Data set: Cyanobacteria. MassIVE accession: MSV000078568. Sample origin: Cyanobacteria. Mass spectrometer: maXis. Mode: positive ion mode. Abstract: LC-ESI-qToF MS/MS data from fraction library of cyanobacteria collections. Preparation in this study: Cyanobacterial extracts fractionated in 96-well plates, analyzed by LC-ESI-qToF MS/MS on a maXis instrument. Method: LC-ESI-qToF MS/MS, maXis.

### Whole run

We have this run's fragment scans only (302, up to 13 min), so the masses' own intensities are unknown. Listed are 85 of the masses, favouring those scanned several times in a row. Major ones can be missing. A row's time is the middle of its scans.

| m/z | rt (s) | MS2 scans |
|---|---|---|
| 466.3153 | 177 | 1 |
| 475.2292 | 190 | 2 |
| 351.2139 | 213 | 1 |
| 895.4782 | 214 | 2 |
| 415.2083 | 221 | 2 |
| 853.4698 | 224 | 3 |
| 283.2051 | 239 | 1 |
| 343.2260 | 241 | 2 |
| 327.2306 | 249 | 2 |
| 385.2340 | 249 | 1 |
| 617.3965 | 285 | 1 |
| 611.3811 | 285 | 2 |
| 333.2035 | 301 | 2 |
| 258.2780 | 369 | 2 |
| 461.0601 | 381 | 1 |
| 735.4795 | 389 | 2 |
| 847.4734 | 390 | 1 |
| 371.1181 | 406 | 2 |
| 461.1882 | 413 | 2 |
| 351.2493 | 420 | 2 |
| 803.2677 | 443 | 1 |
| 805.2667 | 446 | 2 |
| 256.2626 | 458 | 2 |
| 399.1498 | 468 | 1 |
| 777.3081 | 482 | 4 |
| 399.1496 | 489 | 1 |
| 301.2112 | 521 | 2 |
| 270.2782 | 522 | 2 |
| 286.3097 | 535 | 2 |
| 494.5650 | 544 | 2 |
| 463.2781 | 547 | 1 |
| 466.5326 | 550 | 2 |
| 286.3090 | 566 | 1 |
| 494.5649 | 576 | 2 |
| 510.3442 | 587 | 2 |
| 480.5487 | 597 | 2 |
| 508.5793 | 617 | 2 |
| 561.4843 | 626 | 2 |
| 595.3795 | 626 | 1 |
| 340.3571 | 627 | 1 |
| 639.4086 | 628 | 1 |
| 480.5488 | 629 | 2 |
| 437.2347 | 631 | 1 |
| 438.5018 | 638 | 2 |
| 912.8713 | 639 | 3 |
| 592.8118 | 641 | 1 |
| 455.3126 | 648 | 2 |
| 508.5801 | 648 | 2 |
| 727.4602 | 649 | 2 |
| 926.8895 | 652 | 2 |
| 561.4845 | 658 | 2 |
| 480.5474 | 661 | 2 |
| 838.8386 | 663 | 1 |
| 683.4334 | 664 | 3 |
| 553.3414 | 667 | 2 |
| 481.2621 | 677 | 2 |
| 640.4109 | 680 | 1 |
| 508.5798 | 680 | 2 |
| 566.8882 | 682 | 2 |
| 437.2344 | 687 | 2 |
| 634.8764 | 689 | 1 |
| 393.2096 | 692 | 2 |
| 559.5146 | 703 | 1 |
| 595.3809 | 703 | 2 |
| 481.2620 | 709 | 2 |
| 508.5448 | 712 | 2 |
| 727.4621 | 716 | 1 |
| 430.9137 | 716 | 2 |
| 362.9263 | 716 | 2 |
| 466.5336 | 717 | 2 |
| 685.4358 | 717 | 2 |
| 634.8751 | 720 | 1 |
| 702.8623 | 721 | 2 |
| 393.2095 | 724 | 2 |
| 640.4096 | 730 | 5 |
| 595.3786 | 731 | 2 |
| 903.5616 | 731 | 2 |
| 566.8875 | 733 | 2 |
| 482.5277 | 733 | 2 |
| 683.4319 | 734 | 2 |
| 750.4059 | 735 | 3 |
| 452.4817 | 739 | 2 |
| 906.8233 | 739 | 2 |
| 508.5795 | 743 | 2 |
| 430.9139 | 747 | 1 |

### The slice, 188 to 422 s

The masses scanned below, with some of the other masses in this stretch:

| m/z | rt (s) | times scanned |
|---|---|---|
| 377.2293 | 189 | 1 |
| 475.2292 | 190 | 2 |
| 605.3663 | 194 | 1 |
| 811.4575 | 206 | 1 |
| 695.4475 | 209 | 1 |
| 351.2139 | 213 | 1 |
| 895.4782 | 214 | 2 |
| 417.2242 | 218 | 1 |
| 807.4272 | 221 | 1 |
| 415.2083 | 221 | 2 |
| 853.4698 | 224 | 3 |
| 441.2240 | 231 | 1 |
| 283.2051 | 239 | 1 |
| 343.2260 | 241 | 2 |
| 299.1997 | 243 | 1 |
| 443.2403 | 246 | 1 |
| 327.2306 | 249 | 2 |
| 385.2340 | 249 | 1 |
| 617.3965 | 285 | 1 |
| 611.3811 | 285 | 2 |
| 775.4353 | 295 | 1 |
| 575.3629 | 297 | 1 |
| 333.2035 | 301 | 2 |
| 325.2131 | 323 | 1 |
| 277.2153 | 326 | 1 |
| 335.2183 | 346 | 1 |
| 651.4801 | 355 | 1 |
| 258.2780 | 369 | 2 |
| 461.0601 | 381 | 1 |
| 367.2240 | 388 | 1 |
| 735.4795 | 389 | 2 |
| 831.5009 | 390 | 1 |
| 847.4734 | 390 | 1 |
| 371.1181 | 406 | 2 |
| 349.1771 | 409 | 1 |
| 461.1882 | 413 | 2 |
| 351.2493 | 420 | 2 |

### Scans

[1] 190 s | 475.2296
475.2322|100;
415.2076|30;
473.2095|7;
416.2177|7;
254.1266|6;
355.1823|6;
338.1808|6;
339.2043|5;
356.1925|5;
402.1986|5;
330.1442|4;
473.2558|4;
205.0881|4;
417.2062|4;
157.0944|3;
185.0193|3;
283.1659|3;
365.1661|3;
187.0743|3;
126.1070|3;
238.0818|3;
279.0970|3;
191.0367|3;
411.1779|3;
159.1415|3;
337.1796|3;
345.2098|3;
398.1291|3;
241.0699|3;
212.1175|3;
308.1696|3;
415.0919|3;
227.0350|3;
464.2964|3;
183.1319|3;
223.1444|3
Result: Tentative composition C24H36NaO8+.
Peaks: 185.0193: C9H6NaO3+; 205.0881: C12H13O3+; 227.0350: C13H7O4+; 339.2043: C15H31O8+; 345.2098: C21H29O4+; 415.2076: C22H32NaO6+ loss of C2H4O2; 475.2322: C24H36NaO8+ precursor

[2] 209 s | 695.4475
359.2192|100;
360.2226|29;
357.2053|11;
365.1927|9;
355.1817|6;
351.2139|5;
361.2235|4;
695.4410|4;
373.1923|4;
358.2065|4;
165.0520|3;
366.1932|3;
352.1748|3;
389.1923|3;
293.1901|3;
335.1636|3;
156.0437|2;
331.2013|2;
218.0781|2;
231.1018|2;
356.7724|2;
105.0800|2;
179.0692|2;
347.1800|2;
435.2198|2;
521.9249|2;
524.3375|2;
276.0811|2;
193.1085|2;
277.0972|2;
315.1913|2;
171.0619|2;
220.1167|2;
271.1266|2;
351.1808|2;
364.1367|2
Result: The ion is C40H64NaO8+.

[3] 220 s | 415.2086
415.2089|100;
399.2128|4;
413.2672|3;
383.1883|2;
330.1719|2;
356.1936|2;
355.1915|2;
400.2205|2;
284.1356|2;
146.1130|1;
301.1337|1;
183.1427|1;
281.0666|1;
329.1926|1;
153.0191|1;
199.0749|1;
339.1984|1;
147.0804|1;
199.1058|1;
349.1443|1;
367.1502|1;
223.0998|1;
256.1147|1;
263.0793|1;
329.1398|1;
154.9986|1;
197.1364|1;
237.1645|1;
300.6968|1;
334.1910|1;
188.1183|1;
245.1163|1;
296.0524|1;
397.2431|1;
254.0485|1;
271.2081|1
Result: Tentative composition C22H32NaO6+.

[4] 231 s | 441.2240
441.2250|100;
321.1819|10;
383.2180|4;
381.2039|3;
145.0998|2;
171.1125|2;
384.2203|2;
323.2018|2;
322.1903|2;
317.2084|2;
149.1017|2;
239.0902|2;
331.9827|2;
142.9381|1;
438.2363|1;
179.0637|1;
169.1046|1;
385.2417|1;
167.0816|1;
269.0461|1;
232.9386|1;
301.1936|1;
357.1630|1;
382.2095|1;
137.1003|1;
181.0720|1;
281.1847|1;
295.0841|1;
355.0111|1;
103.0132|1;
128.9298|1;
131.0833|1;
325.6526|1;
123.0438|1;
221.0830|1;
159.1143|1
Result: Tentative composition C24H34NaO6+.
Peaks: 123.0438: C7H7O2+; 181.0720: C6H13O6+; 221.0830: C12H13O4+; 281.1847: C18H26NaO+; 357.1630: C19H26NaO5+ loss of C5H8O; 381.2039: C22H30NaO4+ loss of C2H4O2; 441.2250: C24H34NaO6+ precursor

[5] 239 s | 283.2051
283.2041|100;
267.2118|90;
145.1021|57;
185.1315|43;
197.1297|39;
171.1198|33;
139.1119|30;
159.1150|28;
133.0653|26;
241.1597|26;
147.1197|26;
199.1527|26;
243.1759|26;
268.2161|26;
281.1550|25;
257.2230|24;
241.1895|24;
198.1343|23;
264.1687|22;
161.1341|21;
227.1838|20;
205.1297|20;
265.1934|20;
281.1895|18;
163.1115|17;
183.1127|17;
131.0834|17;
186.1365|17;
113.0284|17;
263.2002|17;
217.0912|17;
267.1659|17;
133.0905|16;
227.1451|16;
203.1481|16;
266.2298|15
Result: Tentative composition C20H27O+. Much of the strong signal is not assigned to this ion.

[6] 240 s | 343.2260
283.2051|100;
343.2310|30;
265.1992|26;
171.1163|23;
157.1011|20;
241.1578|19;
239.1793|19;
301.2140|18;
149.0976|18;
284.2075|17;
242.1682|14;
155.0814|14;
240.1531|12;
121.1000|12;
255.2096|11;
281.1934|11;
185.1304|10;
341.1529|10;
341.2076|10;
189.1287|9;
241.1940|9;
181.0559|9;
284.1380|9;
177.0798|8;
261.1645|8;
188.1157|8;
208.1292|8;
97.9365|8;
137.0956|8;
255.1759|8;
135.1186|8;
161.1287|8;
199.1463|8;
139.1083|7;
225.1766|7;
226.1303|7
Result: The ion is C22H31O3+. A better scan would help confirm this.
Peaks: 121.1000: C9H13+; 135.1186: C10H15+; 137.0956: C9H13O+; 149.0976: C10H13O+; 157.1011: C12H13+; 171.1163: C13H15+; 185.1304: C14H17+; 189.1287: C13H17O+; 199.1463: C15H19+; 239.1793: C18H23+; 241.1578: C17H21O+; 241.1940: C18H25+; 255.1759: C18H23O+ loss of C4H8O2; 255.2096: C19H27+ loss of C3H4O3; 261.1645: C20H21+; 283.2051: C20H27O+ loss of C2H4O2; 301.2140: C20H29O2+ loss of C2H2O

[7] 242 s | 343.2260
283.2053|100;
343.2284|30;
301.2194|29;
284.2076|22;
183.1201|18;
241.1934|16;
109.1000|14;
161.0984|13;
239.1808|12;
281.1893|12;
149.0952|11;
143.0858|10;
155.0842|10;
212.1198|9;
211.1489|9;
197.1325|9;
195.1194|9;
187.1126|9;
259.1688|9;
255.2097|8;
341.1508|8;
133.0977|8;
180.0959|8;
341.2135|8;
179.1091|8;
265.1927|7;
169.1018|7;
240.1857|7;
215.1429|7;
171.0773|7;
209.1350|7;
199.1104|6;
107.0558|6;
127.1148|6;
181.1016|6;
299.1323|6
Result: The ion is C22H31O3+.
Peaks: 109.1000: C8H13+; 143.0858: C11H11+; 149.0952: C10H13O+; 155.0842: C12H11+; 169.1018: C13H13+; 181.1016: C14H13+; 187.1126: C13H15O+; 197.1325: C15H17+; 199.1104: C14H15O+; 211.1489: C16H19+; 215.1429: C15H19O+; 239.1808: C18H23+; 241.1934: C18H25+; 255.2097: C19H27+ loss of C3H4O3; 259.1688: C17H23O2+ loss of C5H8O; 265.1927: C20H25+ loss of C2H6O3; 281.1893: C20H25O+ loss of C2H6O2; 283.2053: C20H27O+ loss of C2H4O2; 301.2194: C20H29O2+ loss of C2H2O; 343.2284: C22H31O3+ precursor

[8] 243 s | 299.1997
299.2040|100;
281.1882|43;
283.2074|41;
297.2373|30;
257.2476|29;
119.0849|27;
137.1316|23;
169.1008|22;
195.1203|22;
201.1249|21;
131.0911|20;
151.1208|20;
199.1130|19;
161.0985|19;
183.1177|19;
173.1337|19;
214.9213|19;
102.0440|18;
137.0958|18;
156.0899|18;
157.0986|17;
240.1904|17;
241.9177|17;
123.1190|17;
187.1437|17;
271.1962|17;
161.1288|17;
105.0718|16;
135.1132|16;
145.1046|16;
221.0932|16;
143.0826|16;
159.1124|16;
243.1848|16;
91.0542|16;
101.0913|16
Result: Tentative composition C20H27O2+. Much of the strong signal is not assigned to this ion.

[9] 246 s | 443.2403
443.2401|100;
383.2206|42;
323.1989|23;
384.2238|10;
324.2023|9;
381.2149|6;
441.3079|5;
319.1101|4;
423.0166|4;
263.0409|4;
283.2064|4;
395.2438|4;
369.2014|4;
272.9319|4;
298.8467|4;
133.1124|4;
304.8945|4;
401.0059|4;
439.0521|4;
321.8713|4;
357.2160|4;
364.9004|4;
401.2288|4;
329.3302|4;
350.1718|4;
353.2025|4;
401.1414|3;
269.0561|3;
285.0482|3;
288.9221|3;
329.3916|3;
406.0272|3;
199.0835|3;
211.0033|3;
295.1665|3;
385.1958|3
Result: The ion is C24H36NaO6+.
Peaks: 295.1665: C18H24NaO2+; 369.2014: C21H30NaO4+ loss of C3H6O2; 385.1958: C21H30NaO5+ loss of C3H6O; 401.2288: C22H34NaO5+ loss of C2H2O; 443.2401: C24H36NaO6+ precursor

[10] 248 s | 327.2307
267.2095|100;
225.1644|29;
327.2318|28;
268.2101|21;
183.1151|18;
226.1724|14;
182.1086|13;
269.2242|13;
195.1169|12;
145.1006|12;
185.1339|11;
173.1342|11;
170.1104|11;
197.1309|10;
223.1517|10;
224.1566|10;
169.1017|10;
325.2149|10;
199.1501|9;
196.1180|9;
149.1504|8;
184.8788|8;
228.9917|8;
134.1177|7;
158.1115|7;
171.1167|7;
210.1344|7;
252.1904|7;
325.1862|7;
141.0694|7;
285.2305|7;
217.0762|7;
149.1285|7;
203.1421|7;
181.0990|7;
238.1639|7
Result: Tentative composition C22H31O2+.
Peaks: 141.0694: C11H9+; 145.1006: C11H13+; 169.1017: C13H13+; 171.1167: C13H15+; 173.1342: C13H17+; 181.0990: C14H13+; 183.1151: C14H15+; 185.1339: C14H17+; 195.1169: C15H15+; 197.1309: C15H17+; 199.1501: C15H19+; 203.1421: C14H19O+; 225.1644: C17H21+; 267.2095: C20H27+ loss of C2H4O2; 269.2242: C20H29+ loss of C2H2O2; 327.2318: C22H31O2+ precursor

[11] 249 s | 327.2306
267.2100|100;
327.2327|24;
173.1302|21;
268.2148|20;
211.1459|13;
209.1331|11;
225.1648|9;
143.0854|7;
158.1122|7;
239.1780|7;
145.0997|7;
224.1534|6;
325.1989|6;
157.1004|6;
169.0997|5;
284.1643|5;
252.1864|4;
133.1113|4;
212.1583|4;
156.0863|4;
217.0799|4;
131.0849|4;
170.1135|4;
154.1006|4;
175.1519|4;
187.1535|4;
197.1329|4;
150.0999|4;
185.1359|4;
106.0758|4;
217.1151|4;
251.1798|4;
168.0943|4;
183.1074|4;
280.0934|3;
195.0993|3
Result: Tentative composition C22H31O2+.
Peaks: 131.0849: C10H11+; 143.0854: C11H11+; 145.0997: C11H13+; 157.1004: C12H13+; 169.0997: C13H13+; 209.1331: C16H17+; 211.1459: C16H19+; 225.1648: C17H21+; 239.1780: C18H23+ loss of C4H8O2; 267.2100: C20H27+ loss of C2H4O2; 327.2327: C22H31O2+ precursor

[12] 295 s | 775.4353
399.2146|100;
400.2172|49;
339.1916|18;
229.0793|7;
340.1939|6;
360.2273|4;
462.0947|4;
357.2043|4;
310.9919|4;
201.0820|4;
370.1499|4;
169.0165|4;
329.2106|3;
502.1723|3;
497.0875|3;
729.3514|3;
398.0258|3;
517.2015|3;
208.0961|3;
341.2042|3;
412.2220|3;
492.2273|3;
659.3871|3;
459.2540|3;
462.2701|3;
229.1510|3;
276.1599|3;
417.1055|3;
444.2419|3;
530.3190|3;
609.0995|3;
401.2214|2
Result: The ion is C44H64NaO10+.

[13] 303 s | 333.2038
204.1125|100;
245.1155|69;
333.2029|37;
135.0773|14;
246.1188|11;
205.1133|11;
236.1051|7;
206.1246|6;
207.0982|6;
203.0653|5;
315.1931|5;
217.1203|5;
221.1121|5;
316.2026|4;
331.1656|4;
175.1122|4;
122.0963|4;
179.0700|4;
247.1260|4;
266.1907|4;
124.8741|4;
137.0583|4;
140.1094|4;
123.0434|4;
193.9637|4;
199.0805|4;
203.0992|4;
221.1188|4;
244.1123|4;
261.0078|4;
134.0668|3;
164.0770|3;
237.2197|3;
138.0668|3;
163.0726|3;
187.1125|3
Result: Ion C18H30NaO4+, likely [M+Na]+ of C18H30O4; structure open. A better scan would help confirm this.
Peaks: 135.0773: C7H12NaO+; 175.1122: C12H15O+; 203.0653: C10H12NaO3+; 207.0982: C10H16NaO3+; 217.1203: C12H18NaO2+; 221.1121: C11H18NaO3+; 245.1155: C13H18NaO3+ loss of C5H12O; 315.1931: C18H28NaO3+ loss of H2O; 333.2029: C18H30NaO4+ precursor

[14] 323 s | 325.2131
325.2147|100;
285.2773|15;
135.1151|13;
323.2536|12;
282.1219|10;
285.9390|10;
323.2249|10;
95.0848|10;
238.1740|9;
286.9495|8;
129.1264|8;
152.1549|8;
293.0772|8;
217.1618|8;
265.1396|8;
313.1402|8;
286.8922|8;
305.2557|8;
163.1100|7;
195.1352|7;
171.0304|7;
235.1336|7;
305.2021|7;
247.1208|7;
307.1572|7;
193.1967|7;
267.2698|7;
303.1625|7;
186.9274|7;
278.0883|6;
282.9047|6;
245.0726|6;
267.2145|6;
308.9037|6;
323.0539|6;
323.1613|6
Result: Tentative composition C20H30NaO2+. Another ion of the same compound would help confirm this.

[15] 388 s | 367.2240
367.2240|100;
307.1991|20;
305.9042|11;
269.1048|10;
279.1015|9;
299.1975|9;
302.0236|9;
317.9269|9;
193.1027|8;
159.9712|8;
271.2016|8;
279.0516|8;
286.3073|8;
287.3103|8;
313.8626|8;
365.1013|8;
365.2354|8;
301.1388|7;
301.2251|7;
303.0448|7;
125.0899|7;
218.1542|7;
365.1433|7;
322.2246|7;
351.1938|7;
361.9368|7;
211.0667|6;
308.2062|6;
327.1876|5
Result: Tentative composition C22H32NaO3+. Another ion of the same compound would help confirm this.

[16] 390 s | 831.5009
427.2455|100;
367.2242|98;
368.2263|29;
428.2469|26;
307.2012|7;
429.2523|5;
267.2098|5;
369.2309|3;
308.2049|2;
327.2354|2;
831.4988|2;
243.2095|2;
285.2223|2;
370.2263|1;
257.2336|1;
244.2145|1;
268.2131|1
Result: The ion is C48H72NaO10+.
Peaks: 307.2012: C20H28NaO+; 831.4988: C48H72NaO10+ precursor

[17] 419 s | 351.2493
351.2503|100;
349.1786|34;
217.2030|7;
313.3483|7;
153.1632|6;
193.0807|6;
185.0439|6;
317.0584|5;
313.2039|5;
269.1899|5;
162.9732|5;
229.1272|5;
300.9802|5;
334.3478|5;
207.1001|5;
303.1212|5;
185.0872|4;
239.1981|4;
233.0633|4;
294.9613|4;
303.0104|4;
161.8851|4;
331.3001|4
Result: Tentative composition C19H36NaO4+. Another ion of the same compound would help confirm this.

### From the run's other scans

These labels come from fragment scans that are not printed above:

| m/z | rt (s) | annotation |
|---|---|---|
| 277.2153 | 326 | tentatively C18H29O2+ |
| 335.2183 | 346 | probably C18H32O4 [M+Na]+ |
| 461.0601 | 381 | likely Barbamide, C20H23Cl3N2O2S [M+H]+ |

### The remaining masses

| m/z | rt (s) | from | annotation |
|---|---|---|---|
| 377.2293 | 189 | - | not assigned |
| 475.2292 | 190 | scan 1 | tentatively C24H36NaO8+ |
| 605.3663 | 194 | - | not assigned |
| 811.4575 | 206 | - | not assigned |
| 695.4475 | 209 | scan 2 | C40H64NaO8+ |
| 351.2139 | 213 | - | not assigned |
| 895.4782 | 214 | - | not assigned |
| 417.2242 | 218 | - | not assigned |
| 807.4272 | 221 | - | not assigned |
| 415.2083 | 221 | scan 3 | tentatively C22H32NaO6+ |
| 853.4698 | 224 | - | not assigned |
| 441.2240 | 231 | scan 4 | tentatively C24H34NaO6+ |
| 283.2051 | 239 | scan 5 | tentatively C20H27O+ (the spectrum may be mixed) |
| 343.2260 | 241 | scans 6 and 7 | probably C22H31O3+ |
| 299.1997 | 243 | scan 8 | tentatively C20H27O2+ (the spectrum may be mixed) |
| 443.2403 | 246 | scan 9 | C24H36NaO6+ |
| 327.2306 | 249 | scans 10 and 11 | tentatively C22H31O2+ |
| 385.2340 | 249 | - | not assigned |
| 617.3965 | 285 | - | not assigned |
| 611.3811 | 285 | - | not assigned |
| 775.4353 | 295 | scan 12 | C44H64NaO10+ |
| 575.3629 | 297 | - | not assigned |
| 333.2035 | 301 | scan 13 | probably C18H30O4 [M+Na]+ |
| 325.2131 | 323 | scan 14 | tentatively C20H30NaO2+ |
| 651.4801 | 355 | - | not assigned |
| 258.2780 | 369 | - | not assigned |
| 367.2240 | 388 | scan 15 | tentatively C22H32NaO3+ |
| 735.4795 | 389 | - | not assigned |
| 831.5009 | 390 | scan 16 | C48H72NaO10+ |
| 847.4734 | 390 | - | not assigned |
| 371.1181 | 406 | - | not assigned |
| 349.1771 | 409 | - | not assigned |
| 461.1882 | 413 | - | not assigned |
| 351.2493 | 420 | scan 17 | tentatively C19H36NaO4+ |